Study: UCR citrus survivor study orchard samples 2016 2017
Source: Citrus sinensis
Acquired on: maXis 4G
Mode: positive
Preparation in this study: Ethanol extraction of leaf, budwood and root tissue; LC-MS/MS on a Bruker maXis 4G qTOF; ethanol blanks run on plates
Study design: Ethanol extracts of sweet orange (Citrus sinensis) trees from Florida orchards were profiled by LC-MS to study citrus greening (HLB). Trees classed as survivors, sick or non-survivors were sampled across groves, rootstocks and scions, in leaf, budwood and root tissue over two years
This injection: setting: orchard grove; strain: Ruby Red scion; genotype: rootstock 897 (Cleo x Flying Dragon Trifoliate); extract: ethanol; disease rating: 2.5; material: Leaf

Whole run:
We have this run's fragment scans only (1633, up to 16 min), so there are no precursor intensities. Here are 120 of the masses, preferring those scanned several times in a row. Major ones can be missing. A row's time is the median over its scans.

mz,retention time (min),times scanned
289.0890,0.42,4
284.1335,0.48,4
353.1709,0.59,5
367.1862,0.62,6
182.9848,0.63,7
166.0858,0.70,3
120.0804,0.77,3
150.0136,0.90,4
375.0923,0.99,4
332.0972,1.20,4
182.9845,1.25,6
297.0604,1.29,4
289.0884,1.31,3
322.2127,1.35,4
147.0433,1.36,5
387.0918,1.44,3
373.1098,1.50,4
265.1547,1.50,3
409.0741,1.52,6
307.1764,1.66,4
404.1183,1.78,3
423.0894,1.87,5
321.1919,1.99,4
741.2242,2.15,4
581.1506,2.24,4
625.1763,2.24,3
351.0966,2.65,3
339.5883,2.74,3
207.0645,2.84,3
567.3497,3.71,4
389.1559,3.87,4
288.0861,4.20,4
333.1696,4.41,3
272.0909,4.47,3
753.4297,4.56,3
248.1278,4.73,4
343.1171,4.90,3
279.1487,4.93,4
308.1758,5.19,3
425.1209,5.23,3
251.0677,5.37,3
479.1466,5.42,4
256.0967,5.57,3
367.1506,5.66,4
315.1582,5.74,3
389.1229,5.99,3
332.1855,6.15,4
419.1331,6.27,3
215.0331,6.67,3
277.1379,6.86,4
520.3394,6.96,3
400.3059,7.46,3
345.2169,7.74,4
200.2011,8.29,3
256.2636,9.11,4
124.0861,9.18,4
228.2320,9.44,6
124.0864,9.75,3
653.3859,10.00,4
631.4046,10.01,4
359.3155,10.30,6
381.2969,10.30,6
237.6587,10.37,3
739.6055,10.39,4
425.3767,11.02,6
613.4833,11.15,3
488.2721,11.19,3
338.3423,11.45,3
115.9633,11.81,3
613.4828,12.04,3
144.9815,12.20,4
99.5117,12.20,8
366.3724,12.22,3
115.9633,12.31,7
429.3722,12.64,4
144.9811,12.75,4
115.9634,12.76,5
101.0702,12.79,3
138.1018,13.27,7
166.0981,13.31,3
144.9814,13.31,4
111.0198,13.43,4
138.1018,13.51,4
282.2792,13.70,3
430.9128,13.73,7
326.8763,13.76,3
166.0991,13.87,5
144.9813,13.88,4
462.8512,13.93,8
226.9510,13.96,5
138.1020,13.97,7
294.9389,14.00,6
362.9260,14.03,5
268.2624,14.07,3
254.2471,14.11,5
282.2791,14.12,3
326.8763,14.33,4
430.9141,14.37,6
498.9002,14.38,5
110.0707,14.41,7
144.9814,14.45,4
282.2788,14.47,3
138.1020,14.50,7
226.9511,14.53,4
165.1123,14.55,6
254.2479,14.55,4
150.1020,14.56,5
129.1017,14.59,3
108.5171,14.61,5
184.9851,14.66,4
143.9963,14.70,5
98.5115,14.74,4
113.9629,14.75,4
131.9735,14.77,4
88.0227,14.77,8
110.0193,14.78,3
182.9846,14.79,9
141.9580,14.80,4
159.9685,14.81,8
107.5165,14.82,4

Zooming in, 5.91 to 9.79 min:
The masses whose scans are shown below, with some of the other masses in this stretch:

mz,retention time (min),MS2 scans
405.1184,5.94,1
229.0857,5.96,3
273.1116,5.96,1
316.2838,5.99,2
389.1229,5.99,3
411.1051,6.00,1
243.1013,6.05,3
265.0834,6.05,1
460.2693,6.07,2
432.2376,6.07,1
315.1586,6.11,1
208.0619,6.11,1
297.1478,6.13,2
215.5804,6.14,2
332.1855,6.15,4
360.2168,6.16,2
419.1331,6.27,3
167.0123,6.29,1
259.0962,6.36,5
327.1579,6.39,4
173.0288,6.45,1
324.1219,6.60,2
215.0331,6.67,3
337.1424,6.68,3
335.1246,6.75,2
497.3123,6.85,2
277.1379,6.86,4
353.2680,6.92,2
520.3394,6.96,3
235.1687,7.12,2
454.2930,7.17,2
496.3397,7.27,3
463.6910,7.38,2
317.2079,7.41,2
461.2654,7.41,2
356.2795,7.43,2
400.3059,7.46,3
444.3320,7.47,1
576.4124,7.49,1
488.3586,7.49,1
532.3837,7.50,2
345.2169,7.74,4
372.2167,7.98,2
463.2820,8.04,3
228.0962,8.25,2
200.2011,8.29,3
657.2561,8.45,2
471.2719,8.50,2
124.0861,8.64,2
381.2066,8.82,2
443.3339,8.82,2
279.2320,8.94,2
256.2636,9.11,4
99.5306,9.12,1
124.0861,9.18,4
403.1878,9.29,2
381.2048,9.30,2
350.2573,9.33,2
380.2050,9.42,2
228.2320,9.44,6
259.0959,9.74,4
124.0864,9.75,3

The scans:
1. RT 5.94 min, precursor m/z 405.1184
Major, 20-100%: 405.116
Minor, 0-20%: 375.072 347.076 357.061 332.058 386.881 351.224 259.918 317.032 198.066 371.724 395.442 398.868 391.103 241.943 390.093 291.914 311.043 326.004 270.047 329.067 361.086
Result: Ion formula C20H21O9+; adduct and structure open. This scan alone may not settle the call.

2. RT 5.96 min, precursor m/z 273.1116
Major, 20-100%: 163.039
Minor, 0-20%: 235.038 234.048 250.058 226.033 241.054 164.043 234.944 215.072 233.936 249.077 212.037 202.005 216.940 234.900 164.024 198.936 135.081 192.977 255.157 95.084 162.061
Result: Tentative composition C16H17O4+.
Peaks:
  163.039 C9H7O3+
  135.081 C9H11O+

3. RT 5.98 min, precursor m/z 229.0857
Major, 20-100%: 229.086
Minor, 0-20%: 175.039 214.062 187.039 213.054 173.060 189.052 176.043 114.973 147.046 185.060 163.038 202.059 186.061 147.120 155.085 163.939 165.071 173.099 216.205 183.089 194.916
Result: Ion formula C14H13O3+; adduct and structure open.

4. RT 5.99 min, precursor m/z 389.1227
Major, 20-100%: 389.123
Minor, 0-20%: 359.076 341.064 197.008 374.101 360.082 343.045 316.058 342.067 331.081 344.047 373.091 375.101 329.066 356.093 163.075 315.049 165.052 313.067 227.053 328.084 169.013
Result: 5-Demethylnobiletin, COc1ccc(-c2cc(=O)c3c(O)c(OC)c(OC)c(OC)c3o2)cc1OC or a close isomer (C20H20O8, [M+H]+). Class: Flavonoids.
Chance of each structure for C20H20O8 [M+H]+:
  5-Demethylnobiletin, COc1ccc(-c2cc(=O)c3c(O)c(OC)c(OC)c(OC)c3o2)cc1OC 0.42
  UNII-8YB4C23QVN, COc1ccc(-c2cc(=O)c3c(OC)c(OC)c(O)c(OC)c3o2)cc1OC 0.07
  not listed 0.51
Peaks:
  389.123 C20H21O8+ (precursor)
  373.091 C19H17O8+
  360.082 C18H16O8+•
  359.076 C18H15O8+
  341.064 C18H13O7+
  331.081 C17H15O7+
  315.049 C16H11O7+
  197.008 C8H5O6+
  169.013 C7H5O5+
  163.075 C10H11O2+

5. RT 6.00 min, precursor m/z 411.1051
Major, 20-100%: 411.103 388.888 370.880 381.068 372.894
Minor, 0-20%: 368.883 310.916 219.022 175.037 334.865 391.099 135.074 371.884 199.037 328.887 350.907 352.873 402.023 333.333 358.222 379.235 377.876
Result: Elutes with scan 4, and together they fit one molecule, C20H20O8, as [M+H]+ there and [M+Na]+ here. The ion is then C20H20NaO8+.

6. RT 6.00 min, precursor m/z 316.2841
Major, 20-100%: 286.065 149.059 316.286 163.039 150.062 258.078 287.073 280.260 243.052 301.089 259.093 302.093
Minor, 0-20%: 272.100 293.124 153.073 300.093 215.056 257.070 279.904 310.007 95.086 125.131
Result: Tentative composition C18H38NO3+.

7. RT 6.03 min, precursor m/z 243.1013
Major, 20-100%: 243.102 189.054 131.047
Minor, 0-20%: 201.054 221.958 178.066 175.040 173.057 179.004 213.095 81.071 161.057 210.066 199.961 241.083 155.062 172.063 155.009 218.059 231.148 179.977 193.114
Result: Ion formula C15H15O3+; adduct and structure open.

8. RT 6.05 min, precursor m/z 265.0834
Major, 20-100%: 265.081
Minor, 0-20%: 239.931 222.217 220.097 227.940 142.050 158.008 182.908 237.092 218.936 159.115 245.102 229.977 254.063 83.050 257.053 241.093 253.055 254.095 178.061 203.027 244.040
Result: Ion formula C15H14NaO3+; adduct and structure open. This ion alone may not settle the call. Much of the strong signal is not assigned to this ion.

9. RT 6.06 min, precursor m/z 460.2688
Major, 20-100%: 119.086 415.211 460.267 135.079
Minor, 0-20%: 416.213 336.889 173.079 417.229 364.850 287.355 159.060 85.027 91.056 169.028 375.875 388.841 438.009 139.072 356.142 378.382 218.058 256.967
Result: Tentative composition C26H38NO6+.
Peaks:
  460.267 C26H38NO6+ (precursor)
  415.211 C24H31O6+
  135.079 C9H11O+
  119.086 C9H11+
  85.027 C4H5O2+

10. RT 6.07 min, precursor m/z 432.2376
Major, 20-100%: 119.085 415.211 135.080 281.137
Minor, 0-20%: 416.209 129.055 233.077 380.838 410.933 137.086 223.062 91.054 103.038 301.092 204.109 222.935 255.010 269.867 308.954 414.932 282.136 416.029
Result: Tentative composition C24H34NO6+.
Peaks:
  415.211 C24H31O6+
  281.137 C15H21O5+
  135.080 C9H11O+
  129.055 C6H9O3+
  119.085 C9H11+
  103.038 C4H7O3+
  91.054 C7H7+

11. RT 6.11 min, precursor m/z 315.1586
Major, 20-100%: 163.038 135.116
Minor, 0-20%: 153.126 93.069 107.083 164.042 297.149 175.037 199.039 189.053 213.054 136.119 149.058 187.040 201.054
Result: Likely formula C19H22O4 ([M+H]+, ion C19H23O4+).
Chance of each structure:
  CC(=CCOc1ccc2ccc(=O)oc2c1)CCC1OC1(C)C as [M+H]+ 0.13
  Marmin, CC(=CCOc1ccc2ccc(=O)oc2c1)CCC(O)C(C)(C)O as [M+H-H2O]+ 0.12
  C=C(C)C(O)CCC(C)=CCOc1ccc2ccc(=O)oc2c1 as [M+H]+ 0.06
  7-(8-hydroxy-3,7-dimethylocta-2,6-dienoxy)chromen-2-one, CC(=CCCC(C)=CCOc1ccc2ccc(=O)oc2c1)CO as [M+H]+ 0.03
  not listed 0.66
Peaks:
  213.054 C13H9O3+
  199.039 C12H7O3+
  189.053 C11H9O3+
  175.037 C10H7O3+
  163.038 C9H7O3+
  153.126 C10H17O+
  135.116 C10H15+
  93.069 C7H9+

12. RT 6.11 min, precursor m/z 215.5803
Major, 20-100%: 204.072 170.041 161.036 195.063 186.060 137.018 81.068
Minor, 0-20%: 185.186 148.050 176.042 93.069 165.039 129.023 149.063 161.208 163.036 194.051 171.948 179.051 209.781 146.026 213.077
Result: Unknown.

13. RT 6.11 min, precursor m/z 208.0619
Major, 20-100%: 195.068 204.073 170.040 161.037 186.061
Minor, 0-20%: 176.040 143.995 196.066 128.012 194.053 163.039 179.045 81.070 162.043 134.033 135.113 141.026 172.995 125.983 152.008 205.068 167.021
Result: Neutral losses: CH3NO to 163.039.

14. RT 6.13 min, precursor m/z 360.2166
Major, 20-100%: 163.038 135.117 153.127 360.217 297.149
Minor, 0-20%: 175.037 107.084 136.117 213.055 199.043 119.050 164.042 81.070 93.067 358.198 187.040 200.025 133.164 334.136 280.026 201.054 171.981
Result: Tentative composition C21H30NO4+. This scan alone may not settle the call.
Peaks:
  360.217 C21H30NO4+ (precursor)
  201.054 C12H9O3+
  163.038 C9H7O3+
  153.127 C10H17O+
  135.117 C10H15+
  81.070 C6H9+

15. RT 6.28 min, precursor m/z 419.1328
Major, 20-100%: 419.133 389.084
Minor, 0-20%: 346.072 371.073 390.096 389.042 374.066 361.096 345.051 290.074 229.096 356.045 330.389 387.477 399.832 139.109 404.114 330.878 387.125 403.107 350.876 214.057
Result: Likely formula C21H22O9 ([M+H]+, ion C21H23O9+).

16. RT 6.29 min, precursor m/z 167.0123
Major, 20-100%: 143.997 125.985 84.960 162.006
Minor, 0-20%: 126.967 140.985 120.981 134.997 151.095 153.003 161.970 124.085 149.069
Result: Probably not a sample metabolite as such: calcium adduct ion, CaC5H7N2O2+.

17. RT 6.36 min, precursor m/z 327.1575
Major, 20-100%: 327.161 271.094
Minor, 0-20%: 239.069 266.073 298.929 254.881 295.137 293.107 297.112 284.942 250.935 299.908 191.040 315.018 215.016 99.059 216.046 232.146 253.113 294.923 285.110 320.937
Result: Neutral losses: C3H6 to 285.110, C4H8 to 271.094.

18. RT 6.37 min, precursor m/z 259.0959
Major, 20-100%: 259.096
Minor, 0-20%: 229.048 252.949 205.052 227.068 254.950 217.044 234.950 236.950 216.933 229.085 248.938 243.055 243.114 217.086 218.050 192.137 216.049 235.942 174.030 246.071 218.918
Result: Ion formula C15H15O4+; adduct and structure open.

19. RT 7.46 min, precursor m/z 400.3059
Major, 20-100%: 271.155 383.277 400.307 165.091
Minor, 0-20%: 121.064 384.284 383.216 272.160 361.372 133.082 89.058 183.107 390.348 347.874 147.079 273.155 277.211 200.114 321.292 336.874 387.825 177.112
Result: Ion formula C22H42NO5+; adduct and structure open. Class: Benzene and substituted derivatives. This scan alone may not settle the call.
Peaks:
  400.307 C22H42NO5+ (precursor)
  383.277 C22H39O5+
  165.091 C10H13O2+
  121.064 C8H9O+

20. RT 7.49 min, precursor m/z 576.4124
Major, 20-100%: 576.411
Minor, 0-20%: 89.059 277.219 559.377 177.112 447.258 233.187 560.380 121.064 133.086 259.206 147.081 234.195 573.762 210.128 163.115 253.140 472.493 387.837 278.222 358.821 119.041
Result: Low-mass fragments fit 121.064 C8H9O+, 89.059 C4H9O2+. Often a marker: 89.059 (polyethylene glycol unit); isomers are possible.

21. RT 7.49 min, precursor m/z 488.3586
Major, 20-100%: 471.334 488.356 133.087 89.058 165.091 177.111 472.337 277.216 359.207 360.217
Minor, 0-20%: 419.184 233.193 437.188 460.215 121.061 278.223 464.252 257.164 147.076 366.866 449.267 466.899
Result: Low-mass fragments fit 165.091 C10H13O2+, 147.076 C5H11N2O3+.

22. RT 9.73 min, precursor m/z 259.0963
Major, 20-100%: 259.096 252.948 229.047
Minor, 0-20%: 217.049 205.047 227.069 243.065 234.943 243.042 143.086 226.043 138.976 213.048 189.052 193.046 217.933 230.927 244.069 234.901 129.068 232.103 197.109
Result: Tentative composition C15H15O4+.

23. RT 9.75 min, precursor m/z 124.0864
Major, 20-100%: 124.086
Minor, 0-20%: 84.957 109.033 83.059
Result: Ion formula C6H10N3+; adduct and structure open. This scan alone may not settle the call.

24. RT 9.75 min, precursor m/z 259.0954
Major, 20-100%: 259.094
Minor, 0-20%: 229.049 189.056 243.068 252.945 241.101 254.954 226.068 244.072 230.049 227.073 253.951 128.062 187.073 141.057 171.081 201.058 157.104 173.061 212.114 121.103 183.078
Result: Tentative composition C15H15O4+.

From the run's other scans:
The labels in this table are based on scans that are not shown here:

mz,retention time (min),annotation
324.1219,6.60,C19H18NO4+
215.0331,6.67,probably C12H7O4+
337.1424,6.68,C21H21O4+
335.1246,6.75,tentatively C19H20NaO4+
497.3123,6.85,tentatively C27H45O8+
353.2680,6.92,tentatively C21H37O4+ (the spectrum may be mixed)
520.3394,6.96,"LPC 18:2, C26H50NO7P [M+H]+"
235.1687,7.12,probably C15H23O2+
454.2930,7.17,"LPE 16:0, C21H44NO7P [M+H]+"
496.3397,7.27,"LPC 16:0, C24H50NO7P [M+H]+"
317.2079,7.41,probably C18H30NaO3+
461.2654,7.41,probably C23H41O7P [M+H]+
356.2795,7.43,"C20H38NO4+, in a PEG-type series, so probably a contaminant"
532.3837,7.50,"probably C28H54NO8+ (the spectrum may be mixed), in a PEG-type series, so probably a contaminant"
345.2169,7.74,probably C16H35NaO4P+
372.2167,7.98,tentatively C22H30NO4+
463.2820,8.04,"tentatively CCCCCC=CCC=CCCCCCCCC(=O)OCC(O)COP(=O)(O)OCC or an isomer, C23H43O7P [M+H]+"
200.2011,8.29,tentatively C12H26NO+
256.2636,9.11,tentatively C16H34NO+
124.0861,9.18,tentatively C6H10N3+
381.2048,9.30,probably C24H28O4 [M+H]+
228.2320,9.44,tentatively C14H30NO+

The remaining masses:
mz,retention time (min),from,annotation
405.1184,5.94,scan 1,probably C20H21O9+
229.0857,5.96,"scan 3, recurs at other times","probably C14H13O3+ (perhaps background, or a peak's tail)"
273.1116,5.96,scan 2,tentatively C16H17O4+
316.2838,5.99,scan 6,tentatively C18H38NO3+
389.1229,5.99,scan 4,"5-Demethylnobiletin or an isomer, C20H20O8 [M+H]+"
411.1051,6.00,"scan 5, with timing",probably [M+Na]+ of the molecule that gives 389.1229 (5-Demethylnobiletin or an isomer)
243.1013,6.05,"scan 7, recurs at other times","probably C15H15O3+ (perhaps background, or a peak's tail)"
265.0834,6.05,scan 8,probably C15H14NaO3+ (the spectrum may be mixed)
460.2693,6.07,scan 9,tentatively C26H38NO6+
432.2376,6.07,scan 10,tentatively C24H34NO6+
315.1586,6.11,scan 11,probably C19H22O4 [M+H]+
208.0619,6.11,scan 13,unlabelled
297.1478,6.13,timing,probably [M+H-H2O]+ of the molecule that gives 315.1586 (C19H22O4)
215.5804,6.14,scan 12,unlabelled
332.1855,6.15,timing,probably [M+NH4]+ of the molecule that gives 315.1586 (C19H22O4)
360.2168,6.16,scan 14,tentatively C21H30NO4+
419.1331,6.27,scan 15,probably C21H22O9 [M+H]+
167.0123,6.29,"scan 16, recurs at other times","probably a calcium adduct ion (perhaps background, or a peak's tail)"
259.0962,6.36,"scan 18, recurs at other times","probably C15H15O4+ (perhaps background, or a peak's tail)"
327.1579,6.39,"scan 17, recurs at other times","unlabelled (perhaps background, or a peak's tail)"
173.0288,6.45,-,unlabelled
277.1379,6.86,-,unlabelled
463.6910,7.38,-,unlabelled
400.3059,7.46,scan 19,"probably C22H42NO5+, in a PEG-type series, so probably a contaminant"
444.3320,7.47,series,"likely a PEG-type polymer or detergent, in a series 44.026 Da apart in neutral mass"
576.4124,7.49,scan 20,unlabelled
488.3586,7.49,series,"likely a PEG-type polymer or detergent, in a series 44.026 Da apart in neutral mass"
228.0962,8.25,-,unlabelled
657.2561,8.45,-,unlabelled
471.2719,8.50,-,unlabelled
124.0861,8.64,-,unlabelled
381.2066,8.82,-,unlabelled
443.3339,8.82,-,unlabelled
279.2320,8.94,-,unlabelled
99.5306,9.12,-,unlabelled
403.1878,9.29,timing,probably [M+Na]+ of the molecule that gives 381.2048 (C24H28O4)
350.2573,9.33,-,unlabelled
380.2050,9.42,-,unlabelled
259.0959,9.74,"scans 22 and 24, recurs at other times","tentatively C15H15O4+ (perhaps background, or a peak's tail)"
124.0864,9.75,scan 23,probably C6H10N3+

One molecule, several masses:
- At 5.99 min, 2 masses probably come from one molecule, 5-Demethylnobiletin or an isomer (C20H20O8): 389.1229 [M+H]+ and 411.1051 [M+Na]+.
- At 6.11 min, 3 masses probably come from one molecule, C19H22O4: 315.1586 [M+H]+, 332.1855 [M+NH4]+ and 297.1478 [M+H-H2O]+.
- At 9.30 min, 2 masses probably come from one molecule, C24H28O4: 381.2048 [M+H]+ and 403.1878 [M+Na]+.